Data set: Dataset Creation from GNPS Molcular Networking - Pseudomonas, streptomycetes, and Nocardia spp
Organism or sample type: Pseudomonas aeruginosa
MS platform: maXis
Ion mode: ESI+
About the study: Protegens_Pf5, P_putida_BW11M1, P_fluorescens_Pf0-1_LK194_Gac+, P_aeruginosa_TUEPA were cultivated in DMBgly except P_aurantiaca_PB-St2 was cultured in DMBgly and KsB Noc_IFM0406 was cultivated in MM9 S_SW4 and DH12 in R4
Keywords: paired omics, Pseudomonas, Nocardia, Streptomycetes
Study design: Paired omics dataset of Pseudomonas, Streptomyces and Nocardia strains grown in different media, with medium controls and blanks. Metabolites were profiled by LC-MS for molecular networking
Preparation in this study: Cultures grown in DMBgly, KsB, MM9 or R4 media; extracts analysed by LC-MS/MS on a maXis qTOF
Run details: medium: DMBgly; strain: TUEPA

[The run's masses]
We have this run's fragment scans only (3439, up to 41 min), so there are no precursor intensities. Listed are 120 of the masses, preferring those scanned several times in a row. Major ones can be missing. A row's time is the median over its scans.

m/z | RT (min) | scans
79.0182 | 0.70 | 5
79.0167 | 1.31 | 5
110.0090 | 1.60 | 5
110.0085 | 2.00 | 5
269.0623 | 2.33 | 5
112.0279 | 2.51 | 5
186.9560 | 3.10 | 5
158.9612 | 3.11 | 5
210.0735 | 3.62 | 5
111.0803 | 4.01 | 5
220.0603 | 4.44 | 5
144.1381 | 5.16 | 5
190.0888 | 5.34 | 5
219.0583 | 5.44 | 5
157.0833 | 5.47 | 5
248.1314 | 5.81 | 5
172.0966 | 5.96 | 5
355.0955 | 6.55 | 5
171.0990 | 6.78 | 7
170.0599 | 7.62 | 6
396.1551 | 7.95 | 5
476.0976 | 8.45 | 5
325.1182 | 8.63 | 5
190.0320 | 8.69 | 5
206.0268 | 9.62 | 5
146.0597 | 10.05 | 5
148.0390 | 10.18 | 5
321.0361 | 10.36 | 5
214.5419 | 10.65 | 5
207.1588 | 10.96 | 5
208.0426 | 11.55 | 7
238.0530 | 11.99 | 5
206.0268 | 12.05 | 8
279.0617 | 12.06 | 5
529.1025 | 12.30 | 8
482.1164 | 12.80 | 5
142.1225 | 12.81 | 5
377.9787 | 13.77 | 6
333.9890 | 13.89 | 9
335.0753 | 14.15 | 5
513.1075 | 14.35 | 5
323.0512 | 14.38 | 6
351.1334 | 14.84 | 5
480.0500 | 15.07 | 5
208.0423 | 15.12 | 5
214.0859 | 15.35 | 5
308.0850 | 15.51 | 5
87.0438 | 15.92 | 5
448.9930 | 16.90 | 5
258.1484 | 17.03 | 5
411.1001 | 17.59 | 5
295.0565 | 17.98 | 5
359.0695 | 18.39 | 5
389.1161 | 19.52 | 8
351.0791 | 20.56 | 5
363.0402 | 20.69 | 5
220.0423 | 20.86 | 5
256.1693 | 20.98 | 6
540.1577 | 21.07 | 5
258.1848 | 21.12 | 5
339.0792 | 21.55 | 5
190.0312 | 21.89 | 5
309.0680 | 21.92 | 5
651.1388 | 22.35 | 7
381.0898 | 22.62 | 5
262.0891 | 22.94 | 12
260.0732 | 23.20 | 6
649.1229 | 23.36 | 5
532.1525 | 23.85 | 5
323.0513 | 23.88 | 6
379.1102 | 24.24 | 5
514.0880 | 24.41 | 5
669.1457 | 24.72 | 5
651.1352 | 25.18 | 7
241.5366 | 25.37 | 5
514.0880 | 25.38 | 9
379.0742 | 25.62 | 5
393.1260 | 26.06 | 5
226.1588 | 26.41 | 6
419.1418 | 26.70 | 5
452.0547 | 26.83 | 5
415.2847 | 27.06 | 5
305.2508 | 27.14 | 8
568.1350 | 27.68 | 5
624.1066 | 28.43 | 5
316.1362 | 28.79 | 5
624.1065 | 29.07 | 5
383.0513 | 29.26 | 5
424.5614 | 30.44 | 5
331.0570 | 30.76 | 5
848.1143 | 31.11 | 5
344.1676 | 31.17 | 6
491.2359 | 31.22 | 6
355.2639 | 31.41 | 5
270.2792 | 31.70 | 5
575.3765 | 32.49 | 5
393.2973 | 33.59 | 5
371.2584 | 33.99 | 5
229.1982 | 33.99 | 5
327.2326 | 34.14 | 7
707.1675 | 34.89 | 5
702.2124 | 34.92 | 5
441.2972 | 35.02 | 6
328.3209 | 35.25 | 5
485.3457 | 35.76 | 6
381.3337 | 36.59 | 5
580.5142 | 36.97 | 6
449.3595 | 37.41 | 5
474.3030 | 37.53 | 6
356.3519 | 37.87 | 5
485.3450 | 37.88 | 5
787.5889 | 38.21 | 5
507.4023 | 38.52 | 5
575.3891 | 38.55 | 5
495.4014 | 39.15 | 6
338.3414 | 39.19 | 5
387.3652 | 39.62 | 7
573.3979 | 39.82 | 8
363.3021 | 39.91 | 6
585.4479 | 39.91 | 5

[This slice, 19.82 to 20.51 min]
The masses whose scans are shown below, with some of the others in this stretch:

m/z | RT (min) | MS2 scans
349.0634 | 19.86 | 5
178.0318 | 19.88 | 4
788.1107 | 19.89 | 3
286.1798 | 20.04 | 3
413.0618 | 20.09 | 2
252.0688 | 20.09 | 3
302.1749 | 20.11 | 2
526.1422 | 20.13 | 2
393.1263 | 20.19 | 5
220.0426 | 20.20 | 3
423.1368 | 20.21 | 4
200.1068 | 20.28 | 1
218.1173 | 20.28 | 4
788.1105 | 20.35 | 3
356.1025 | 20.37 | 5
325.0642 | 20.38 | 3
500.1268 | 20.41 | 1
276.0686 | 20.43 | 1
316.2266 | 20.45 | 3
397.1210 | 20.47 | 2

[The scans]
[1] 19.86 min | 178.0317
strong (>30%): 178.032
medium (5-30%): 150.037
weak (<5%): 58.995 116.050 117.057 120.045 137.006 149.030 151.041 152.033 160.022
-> Ion formula C9H8NOS+; adduct and structure open. Possibly formed in the source. (p = 1.00).
Peak formulas, by exact mass: 58.995 = C2H3S+ | 116.050 = C8H6N+ (loss of CH2OS) | 120.045 = C7H6NO+ (loss of C2H2S) | 150.037 = C8H8NS+ (loss of CO) | 178.032 = C9H8NOS+ precursor

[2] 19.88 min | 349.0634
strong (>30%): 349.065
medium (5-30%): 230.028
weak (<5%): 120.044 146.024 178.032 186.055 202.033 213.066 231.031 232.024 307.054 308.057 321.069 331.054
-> Ion C19H13N2O3S+, likely [M+H]+ of C19H12N2O3S; structure open. (p = 0.97).
Peak formulas, by exact mass: 120.044 = C7H6NO+ | 178.032 = C9H8NOS+ | 186.055 = C11H8NO2+ | 202.033 = C11H8NOS+ | 213.066 = C12H9N2O2+ | 230.028 = C12H8NO2S+ | 307.054 = C17H11N2O2S+ (loss of C2H2O) | 321.069 = C18H13N2O2S+ (loss of CO) | 331.054 = C19H11N2O2S+ (loss of H2O) | 349.065 = C19H13N2O3S+ precursor

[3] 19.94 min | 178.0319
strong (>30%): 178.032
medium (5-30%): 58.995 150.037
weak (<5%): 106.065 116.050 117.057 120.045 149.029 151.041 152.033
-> Ion formula C9H8NOS+; adduct and structure open. (p = 1.00).
Peak formulas, by exact mass: 58.995 = C2H3S+ | 116.050 = C8H6N+ (loss of CH2OS) | 120.045 = C7H6NO+ (loss of C2H2S) | 150.037 = C8H8NS+ (loss of CO) | 178.032 = C9H8NOS+ precursor

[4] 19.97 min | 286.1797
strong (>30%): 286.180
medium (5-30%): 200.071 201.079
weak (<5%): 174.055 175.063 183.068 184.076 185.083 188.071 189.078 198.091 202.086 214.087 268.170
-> [M+H]+ of C18H23NO2; best candidate, uncertain: 1-hydroxy-2-(non-1-en-1-yl)quinolin-4-one, CCCCCCCC=Cc1cc(=O)c2ccccc2n1O. (p = 0.53). Likely class: Quinolines and derivatives.
Chance of each structure for C18H23NO2 [M+H]+: 1-hydroxy-2-(non-1-en-1-yl)quinolin-4-one, CCCCCCCC=Cc1cc(=O)c2ccccc2n1O, p=53% | CCCCCC=CCc1c(C)c(O)c2ccccc2[n+]1[O-], p=8% | something else, p=39%
Peak formulas, by exact mass: 174.055 = C10H8NO2+ | 175.063 = C10H9NO2+• | 184.076 = C12H10NO+ | 188.071 = C11H10NO2+ (loss of C7H14) | 198.091 = C13H12NO+ (loss of C5H12O) | 200.071 = C12H10NO2+ (loss of C6H14) | 201.079 = C12H11NO2+• | 202.086 = C12H12NO2+ (loss of C6H12) | 214.087 = C13H12NO2+ (loss of C5H12) | 268.170 = C18H22NO+ (loss of H2O) | 286.180 = C18H24NO2+ precursor

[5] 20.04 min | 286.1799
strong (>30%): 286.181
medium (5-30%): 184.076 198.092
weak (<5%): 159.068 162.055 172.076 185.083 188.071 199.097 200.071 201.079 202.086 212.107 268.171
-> Level 3: C18H23NO2 | [M+H]+ | c1ccc2c(O)c(C)c(CC=CCCCCC)[n+]([O-])c2c1 or isomer.
Peak formulas, by exact mass: 159.068 = C10H9NO+• | 162.055 = C9H8NO2+ | 172.076 = C11H10NO+ | 184.076 = C12H10NO+ | 185.083 = C12H11NO+• | 188.071 = C11H10NO2+ (loss of C7H14) | 198.092 = C13H12NO+ (loss of C5H12O) | 202.086 = C12H12NO2+ (loss of C6H12) | 212.107 = C14H14NO+ (loss of C4H10O) | 268.171 = C18H22NO+ (loss of H2O) | 286.181 = C18H24NO2+ precursor

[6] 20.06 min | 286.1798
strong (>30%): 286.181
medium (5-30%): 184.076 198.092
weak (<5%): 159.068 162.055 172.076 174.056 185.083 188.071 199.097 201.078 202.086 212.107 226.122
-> C18H23NO2, [M+H]+: CCCCCC=CCc1c(C)c(O)c2ccccc2[n+]1[O-] or an isomer (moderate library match).
Peak formulas, by exact mass: 159.068 = C10H9NO+• | 162.055 = C9H8NO2+ | 172.076 = C11H10NO+ | 174.056 = C10H8NO2+ | 184.076 = C12H10NO+ | 188.071 = C11H10NO2+ (loss of C7H14) | 198.092 = C13H12NO+ (loss of C5H12O) | 202.086 = C12H12NO2+ (loss of C6H12) | 212.107 = C14H14NO+ (loss of C4H10O) | 226.122 = C15H16NO+ (loss of C3H8O) | 286.181 = C18H24NO2+ precursor

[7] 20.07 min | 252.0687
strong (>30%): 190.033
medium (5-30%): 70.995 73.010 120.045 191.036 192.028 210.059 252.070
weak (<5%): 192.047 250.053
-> Ion C12H14NO3S+, likely [M+H]+ of C12H13NO3S; structure open. (p = 0.83).
Peak formulas, by exact mass: 70.995 = C3H3S+ | 73.010 = C3H5S+ | 120.045 = C7H6NO+ | 192.047 = C10H10NOS+ (loss of C2H4O2) | 210.059 = C10H12NO2S+ (loss of C2H2O) | 252.070 = C12H14NO3S+ precursor

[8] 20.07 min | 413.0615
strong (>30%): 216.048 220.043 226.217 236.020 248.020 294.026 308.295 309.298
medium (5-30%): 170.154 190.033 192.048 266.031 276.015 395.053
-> Ion C20H17N2O4S2+, likely [M+H]+ of C20H16N2O4S2; structure open. (p = 0.95).
Peak formulas, by exact mass: 192.048 = C10H10NOS+ | 216.048 = C12H10NOS+ | 220.043 = C11H10NO2S+ | 236.020 = C11H10NOS2+ | 248.020 = C12H10NOS2+ | 266.031 = C12H12NO2S2+ | 276.015 = C13H10NO2S2+ | 294.026 = C13H12NO3S2+ | 395.053 = C20H15N2O3S2+ (loss of H2O)

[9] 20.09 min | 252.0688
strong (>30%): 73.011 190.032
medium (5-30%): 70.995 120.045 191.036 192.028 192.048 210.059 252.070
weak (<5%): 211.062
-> Ion C12H14NO3S+, likely [M+H]+ of C12H13NO3S; structure open. (p = 0.83).
Peak formulas, by exact mass: 70.995 = C3H3S+ | 73.011 = C3H5S+ | 120.045 = C7H6NO+ | 192.048 = C10H10NOS+ (loss of C2H4O2) | 210.059 = C10H12NO2S+ (loss of C2H2O) | 252.070 = C12H14NO3S+ precursor

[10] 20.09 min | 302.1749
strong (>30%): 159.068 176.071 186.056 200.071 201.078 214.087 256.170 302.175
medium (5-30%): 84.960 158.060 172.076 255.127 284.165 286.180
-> Ion C18H24NO3+, likely [M+H]+ of C18H23NO3; structure open. (p = 0.90).
Peak formulas, by exact mass: 158.060 = C10H8NO+ | 159.068 = C10H9NO+• | 172.076 = C11H10NO+ | 176.071 = C10H10NO2+ | 186.056 = C11H8NO2+ | 200.071 = C12H10NO2+ | 201.078 = C12H11NO2+• | 214.087 = C13H12NO2+ (loss of C5H12O) | 256.170 = C17H22NO+ (loss of CH2O2) | 284.165 = C18H22NO2+ (loss of H2O) | 302.175 = C18H24NO3+ precursor

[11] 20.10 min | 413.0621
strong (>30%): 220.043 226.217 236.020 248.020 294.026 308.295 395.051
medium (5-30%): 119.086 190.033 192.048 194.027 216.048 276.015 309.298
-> Ion C20H17N2O4S2+, likely [M+H]+ of C20H16N2O4S2; structure open. (p = 0.97).
Peak formulas, by exact mass: 119.086 = C9H11+ | 192.048 = C10H10NOS+ | 194.027 = C9H8NO2S+ | 216.048 = C12H10NOS+ | 220.043 = C11H10NO2S+ | 236.020 = C11H10NOS2+ | 248.020 = C12H10NOS2+ | 276.015 = C13H10NO2S2+ | 294.026 = C13H12NO3S2+ | 395.051 = C20H15N2O3S2+ (loss of H2O)

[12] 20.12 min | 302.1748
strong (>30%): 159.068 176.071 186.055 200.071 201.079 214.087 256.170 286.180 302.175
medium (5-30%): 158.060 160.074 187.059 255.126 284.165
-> Ion C18H24NO3+, likely [M+H]+ of C18H23NO3; structure open. (p = 0.90).
Peak formulas, by exact mass: 158.060 = C10H8NO+ | 159.068 = C10H9NO+• | 176.071 = C10H10NO2+ | 186.055 = C11H8NO2+ | 200.071 = C12H10NO2+ | 201.079 = C12H11NO2+• | 214.087 = C13H12NO2+ (loss of C5H12O) | 255.126 = C16H17NO2+• | 256.170 = C17H22NO+ (loss of CH2O2) | 284.165 = C18H22NO2+ (loss of H2O) | 302.175 = C18H24NO3+ precursor

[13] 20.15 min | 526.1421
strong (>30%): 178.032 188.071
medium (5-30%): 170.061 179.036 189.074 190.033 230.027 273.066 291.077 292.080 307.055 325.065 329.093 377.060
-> Ion C29H24N3O5S+, likely [M+H]+ of C29H23N3O5S; structure open. (p = 0.79).
Peak formulas, by exact mass: 170.061 = C11H8NO+ | 178.032 = C9H8NOS+ | 188.071 = C11H10NO2+ | 230.027 = C12H8NO2S+ | 273.066 = C17H9N2O2+ | 291.077 = C17H11N2O3+ | 307.055 = C17H11N2O2S+ | 329.093 = C20H13N2O3+

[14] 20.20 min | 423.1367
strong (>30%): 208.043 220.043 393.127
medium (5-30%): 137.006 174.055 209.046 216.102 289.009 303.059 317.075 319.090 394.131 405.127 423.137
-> Ranked ion formulas (unconfirmed): C23H23N2O4S+, score 0.58. The first would be C23H22N2O4S as [M+H]+. If C23H23N2O4S+: fragments: 405.127 C23H21N2O3S+, 393.127 C22H21N2O3S+, 319.090 C19H15N2OS+, 317.075 C19H13N2OS+, 303.059 C18H11N2OS+, 220.043 C11H10NO2S+, 216.102 C13H14NO2+, 208.043 C10H10NO2S+, 174.055 C10H8NO2+, 137.006 C7H5OS+. Neutral losses: CH2O to 393.127.

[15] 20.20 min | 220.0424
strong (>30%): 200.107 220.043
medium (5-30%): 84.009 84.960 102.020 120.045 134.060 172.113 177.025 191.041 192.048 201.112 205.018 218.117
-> Best ion formula, uncertain: C11H10NO2S+. A better scan would help confirm this.

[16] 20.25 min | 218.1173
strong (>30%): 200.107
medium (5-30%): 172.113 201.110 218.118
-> Ion formula C13H16NO2+; adduct and structure open. Another ion of the same compound would help confirm this. (p = 0.93).
Peak formulas, by exact mass: 172.113 = C12H14N+ (loss of CH2O2) | 200.107 = C13H14NO+ (loss of H2O) | 218.118 = C13H16NO2+ precursor

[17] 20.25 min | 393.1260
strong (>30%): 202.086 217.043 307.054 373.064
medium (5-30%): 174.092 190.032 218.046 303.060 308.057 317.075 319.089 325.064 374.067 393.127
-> Reads as calcium adduct ion (CaC18H27NO4S+). (p = 0.69)

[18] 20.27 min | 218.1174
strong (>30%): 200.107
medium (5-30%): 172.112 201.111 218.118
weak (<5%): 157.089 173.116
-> Ion C13H16NO2+, likely [M+H]+ of C13H15NO2; structure open. (p = 0.94).
Chance of each structure for C13H15NO2 [M+H]+: 4-(1H-indol-3-yl)-3-methylbutanoic acid, CC(CC(=O)O)Cc1c[nH]c2ccccc12, p=10% | 1-hydroxy-1-(1H-indol-3-yl)-3-methylbutan-2-one, CC(C)C(=O)C(O)c1c[nH]c2ccccc12, p=10% | something else, p=80%
Peak formulas, by exact mass: 172.112 = C12H14N+ (loss of CH2O2) | 200.107 = C13H14NO+ (loss of H2O) | 218.118 = C13H16NO2+ precursor

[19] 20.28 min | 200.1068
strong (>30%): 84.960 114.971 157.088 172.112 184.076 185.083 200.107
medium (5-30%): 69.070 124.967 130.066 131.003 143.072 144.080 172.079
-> Neutral losses: CO to 172.112. By mass alone: 172.112 C12H14N+, 130.066 C9H8N+. Possible markers: 130.066 (indole methylene).

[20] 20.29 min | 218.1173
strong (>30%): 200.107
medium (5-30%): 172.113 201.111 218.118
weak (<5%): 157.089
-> Ion C13H16NO2+, likely [M+H]+ of C13H15NO2; structure open. (p = 0.94).
Chance of each structure for C13H15NO2 [M+H]+: 4-(1H-indol-3-yl)-3-methylbutanoic acid, CC(CC(=O)O)Cc1c[nH]c2ccccc12, p=10% | 1-hydroxy-1-(1H-indol-3-yl)-3-methylbutan-2-one, CC(C)C(=O)C(O)c1c[nH]c2ccccc12, p=10% | something else, p=80%
Peak formulas, by exact mass: 172.113 = C12H14N+ (loss of CH2O2) | 200.107 = C13H14NO+ (loss of H2O) | 218.118 = C13H16NO2+ precursor

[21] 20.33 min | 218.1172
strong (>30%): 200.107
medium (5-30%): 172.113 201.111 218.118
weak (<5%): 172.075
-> Ion C13H16NO2+, likely [M+H]+ of C13H15NO2; structure open. (p = 0.94).
Chance of each structure for C13H15NO2 [M+H]+: 4-(1H-indol-3-yl)-3-methylbutanoic acid, CC(CC(=O)O)Cc1c[nH]c2ccccc12, p=10% | 1-hydroxy-1-(1H-indol-3-yl)-3-methylbutan-2-one, CC(C)C(=O)C(O)c1c[nH]c2ccccc12, p=10% | something else, p=80%
Peak formulas, by exact mass: 172.113 = C12H14N+ (loss of CH2O2) | 200.107 = C13H14NO+ (loss of H2O) | 218.118 = C13H16NO2+ precursor

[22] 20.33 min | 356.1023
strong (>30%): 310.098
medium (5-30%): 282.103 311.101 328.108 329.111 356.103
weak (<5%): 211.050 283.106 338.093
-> Ion C21H14N3O3+, likely [M+H]+ of C21H13N3O3; structure open. (p = 0.99).
Chance of each structure for C21H13N3O3 [M+H]+: Pityriacitrin B, O=C(O)c1cc2c([nH]c3ccccc32)c(C(=O)c2c[nH]c3ccccc23)n1, p=43% | O=C(O)c1cc2c([nH]c3ccccc32)c(=O)c(-c2c[nH]c3ccccc23)n1, p=10% | something else, p=47%
Peak formulas, by exact mass: 282.103 = C19H12N3+ (loss of C2H2O3) | 310.098 = C20H12N3O+ (loss of CH2O2) | 328.108 = C20H14N3O2+ (loss of CO) | 338.093 = C21H12N3O2+ (loss of H2O) | 356.103 = C21H14N3O3+ precursor

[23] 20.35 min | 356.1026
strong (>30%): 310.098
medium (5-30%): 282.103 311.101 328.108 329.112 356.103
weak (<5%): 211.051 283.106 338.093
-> Ion C21H14N3O3+, likely [M+H]+ of C21H13N3O3; structure open. (p = 0.99).
Chance of each structure for C21H13N3O3 [M+H]+: Pityriacitrin B, O=C(O)c1cc2c([nH]c3ccccc32)c(C(=O)c2c[nH]c3ccccc23)n1, p=43% | O=C(O)c1cc2c([nH]c3ccccc32)c(=O)c(-c2c[nH]c3ccccc23)n1, p=10% | something else, p=47%
Peak formulas, by exact mass: 282.103 = C19H12N3+ (loss of C2H2O3) | 310.098 = C20H12N3O+ (loss of CH2O2) | 328.108 = C20H14N3O2+ (loss of CO) | 356.103 = C21H14N3O3+ precursor

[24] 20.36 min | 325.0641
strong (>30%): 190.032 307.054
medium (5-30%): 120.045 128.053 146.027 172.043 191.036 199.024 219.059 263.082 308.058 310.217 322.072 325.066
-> Ion C17H13N2O3S+, likely [M+H]+ of C17H12N2O3S; structure open. (p = 0.71).
Chance of each structure for C17H12N2O3S [M+H]+: O=C(O)c1ccccc1N=Cc1csc(-c2ccccc2O)n1 (in silico), p=12% | something else, p=88%
Peak formulas, by exact mass: 120.045 = C7H6NO+ | 263.082 = C16H11N2O2+ (loss of CH2OS) | 307.054 = C17H11N2O2S+ (loss of H2O) | 325.066 = C17H13N2O3S+ precursor

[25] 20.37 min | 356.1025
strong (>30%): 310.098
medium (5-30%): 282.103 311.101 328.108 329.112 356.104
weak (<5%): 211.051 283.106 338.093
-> Ion C21H14N3O3+, likely [M+H]+ of C21H13N3O3; structure open. (p = 0.99).
Chance of each structure for C21H13N3O3 [M+H]+: Pityriacitrin B, O=C(O)c1cc2c([nH]c3ccccc32)c(C(=O)c2c[nH]c3ccccc23)n1, p=43% | O=C(O)c1cc2c([nH]c3ccccc32)c(=O)c(-c2c[nH]c3ccccc23)n1, p=10% | something else, p=47%
Peak formulas, by exact mass: 282.103 = C19H12N3+ (loss of C2H2O3) | 310.098 = C20H12N3O+ (loss of CH2O2) | 328.108 = C20H14N3O2+ (loss of CO) | 356.104 = C21H14N3O3+ precursor

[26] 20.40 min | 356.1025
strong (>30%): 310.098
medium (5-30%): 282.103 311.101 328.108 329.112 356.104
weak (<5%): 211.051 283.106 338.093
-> Ion C21H14N3O3+, likely [M+H]+ of C21H13N3O3; structure open. (p = 0.99).
Chance of each structure for C21H13N3O3 [M+H]+: Pityriacitrin B, O=C(O)c1cc2c([nH]c3ccccc32)c(C(=O)c2c[nH]c3ccccc23)n1, p=43% | O=C(O)c1cc2c([nH]c3ccccc32)c(=O)c(-c2c[nH]c3ccccc23)n1, p=10% | something else, p=47%
Peak formulas, by exact mass: 282.103 = C19H12N3+ (loss of C2H2O3) | 310.098 = C20H12N3O+ (loss of CH2O2) | 328.108 = C20H14N3O2+ (loss of CO) | 356.104 = C21H14N3O3+ precursor

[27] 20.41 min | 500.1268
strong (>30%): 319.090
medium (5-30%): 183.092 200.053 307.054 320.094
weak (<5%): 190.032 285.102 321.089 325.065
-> Ranked ion formulas (unconfirmed): C27H22N3O5S+, score 0.21.

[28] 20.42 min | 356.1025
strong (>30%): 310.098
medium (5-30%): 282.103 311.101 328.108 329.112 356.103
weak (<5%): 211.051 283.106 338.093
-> Ion C21H14N3O3+, likely [M+H]+ of C21H13N3O3; structure open. (p = 0.99).
Chance of each structure for C21H13N3O3 [M+H]+: Pityriacitrin B, O=C(O)c1cc2c([nH]c3ccccc32)c(C(=O)c2c[nH]c3ccccc23)n1, p=43% | O=C(O)c1cc2c([nH]c3ccccc32)c(=O)c(-c2c[nH]c3ccccc23)n1, p=10% | something else, p=47%
Peak formulas, by exact mass: 211.051 = C12H7N2O2+ | 282.103 = C19H12N3+ (loss of C2H2O3) | 310.098 = C20H12N3O+ (loss of CH2O2) | 328.108 = C20H14N3O2+ (loss of CO) | 356.103 = C21H14N3O3+ precursor

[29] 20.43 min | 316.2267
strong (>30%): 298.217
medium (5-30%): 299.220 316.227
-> Ion C20H30NO2+, likely [M+H]+ of C20H29NO2; structure open. (p = 0.98).
Peak formulas, by exact mass: 298.217 = C20H28NO+ (loss of H2O) | 316.227 = C20H30NO2+ precursor

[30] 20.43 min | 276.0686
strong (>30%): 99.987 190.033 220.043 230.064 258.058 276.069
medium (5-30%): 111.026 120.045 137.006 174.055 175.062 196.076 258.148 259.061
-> Ion C14H14NO3S+, likely [M+H]+ of C14H13NO3S; structure open. (p = 0.82).
Peak formulas, by exact mass: 111.026 = C6H7S+ | 120.045 = C7H6NO+ | 137.006 = C7H5OS+ | 174.055 = C10H8NO2+ | 175.062 = C10H9NO2+• | 196.076 = C13H10NO+ (loss of CH4O2S) | 220.043 = C11H10NO2S+ (loss of C3H4O) | 230.064 = C13H12NOS+ (loss of CH2O2) | 258.058 = C14H12NO2S+ (loss of H2O) | 276.069 = C14H14NO3S+ precursor

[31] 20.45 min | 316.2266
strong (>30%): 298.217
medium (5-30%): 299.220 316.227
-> Ion C20H30NO2+, likely [M+H]+ of C20H29NO2; structure open. (p = 0.98).
Peak formulas, by exact mass: 298.217 = C20H28NO+ (loss of H2O) | 316.227 = C20H30NO2+ precursor

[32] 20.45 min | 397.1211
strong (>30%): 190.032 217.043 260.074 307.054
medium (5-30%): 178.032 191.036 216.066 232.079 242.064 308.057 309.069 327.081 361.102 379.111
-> Ion C21H21N2O4S+, likely [M+H]+ of C21H20N2O4S; structure open. (p = 0.94).
Peak formulas, by exact mass: 178.032 = C9H8NOS+ | 216.066 = C12H10NO3+ | 217.043 = C11H9N2OS+ | 232.079 = C13H14NOS+ | 242.064 = C14H12NOS+ | 260.074 = C14H14NO2S+ | 307.054 = C17H11N2O2S+ (loss of C4H10O2) | 309.069 = C17H13N2O2S+ (loss of C4H8O2) | 327.081 = C17H15N2O3S+ (loss of C4H6O) | 361.102 = C21H17N2O2S+ (loss of 2 H2O) | 379.111 = C21H19N2O3S+ (loss of H2O)

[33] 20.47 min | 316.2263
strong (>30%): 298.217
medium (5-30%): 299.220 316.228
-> Ion C20H30NO2+, likely [M+H]+ of C20H29NO2; structure open. (p = 0.98).
Peak formulas, by exact mass: 298.217 = C20H28NO+ (loss of H2O) | 316.228 = C20H30NO2+ precursor

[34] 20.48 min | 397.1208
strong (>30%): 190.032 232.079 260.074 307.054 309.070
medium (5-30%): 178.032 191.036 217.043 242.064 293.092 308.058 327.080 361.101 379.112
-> Ion C21H21N2O4S+, likely [M+H]+ of C21H20N2O4S; structure open. (p = 0.94).
Peak formulas, by exact mass: 178.032 = C9H8NOS+ | 217.043 = C11H9N2OS+ | 232.079 = C13H14NOS+ | 242.064 = C14H12NOS+ | 260.074 = C14H14NO2S+ | 293.092 = C17H13N2O3+ | 307.054 = C17H11N2O2S+ (loss of C4H10O2) | 309.070 = C17H13N2O2S+ (loss of C4H8O2) | 327.080 = C17H15N2O3S+ (loss of C4H6O) | 361.101 = C21H17N2O2S+ (loss of 2 H2O) | 379.112 = C21H19N2O3S+ (loss of H2O)

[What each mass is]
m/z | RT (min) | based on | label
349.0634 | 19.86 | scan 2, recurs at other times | probably C19H12N2O3S [M+H]+ (perhaps background, or a peak's tail)
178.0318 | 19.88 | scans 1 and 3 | C9H8NOS+
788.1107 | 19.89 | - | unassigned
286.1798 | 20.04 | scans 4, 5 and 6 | tentatively 1-hydroxy-2-(non-1-en-1-yl)quinolin-4-one, C18H23NO2 [M+H]+
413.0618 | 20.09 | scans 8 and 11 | probably C20H16N2O4S2 [M+H]+
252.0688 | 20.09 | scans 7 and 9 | probably C12H13NO3S [M+H]+
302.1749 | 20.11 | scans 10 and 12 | probably C18H23NO3 [M+H]+
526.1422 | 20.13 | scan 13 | probably C29H23N3O5S [M+H]+
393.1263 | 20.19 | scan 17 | probably a calcium adduct ion
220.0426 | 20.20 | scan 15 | tentatively C11H10NO2S+
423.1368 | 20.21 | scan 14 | unassigned
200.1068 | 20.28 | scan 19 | unassigned
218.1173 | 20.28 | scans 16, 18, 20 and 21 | probably C13H15NO2 [M+H]+
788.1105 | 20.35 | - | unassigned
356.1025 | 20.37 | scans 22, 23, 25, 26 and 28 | probably C21H13N3O3 [M+H]+
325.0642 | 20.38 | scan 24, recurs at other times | probably C17H12N2O3S [M+H]+ (perhaps background, or a peak's tail)
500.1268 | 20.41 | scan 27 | unassigned
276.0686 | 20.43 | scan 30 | probably C14H13NO3S [M+H]+
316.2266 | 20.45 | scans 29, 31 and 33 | probably C20H29NO2 [M+H]+
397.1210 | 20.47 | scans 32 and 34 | probably C21H20N2O4S [M+H]+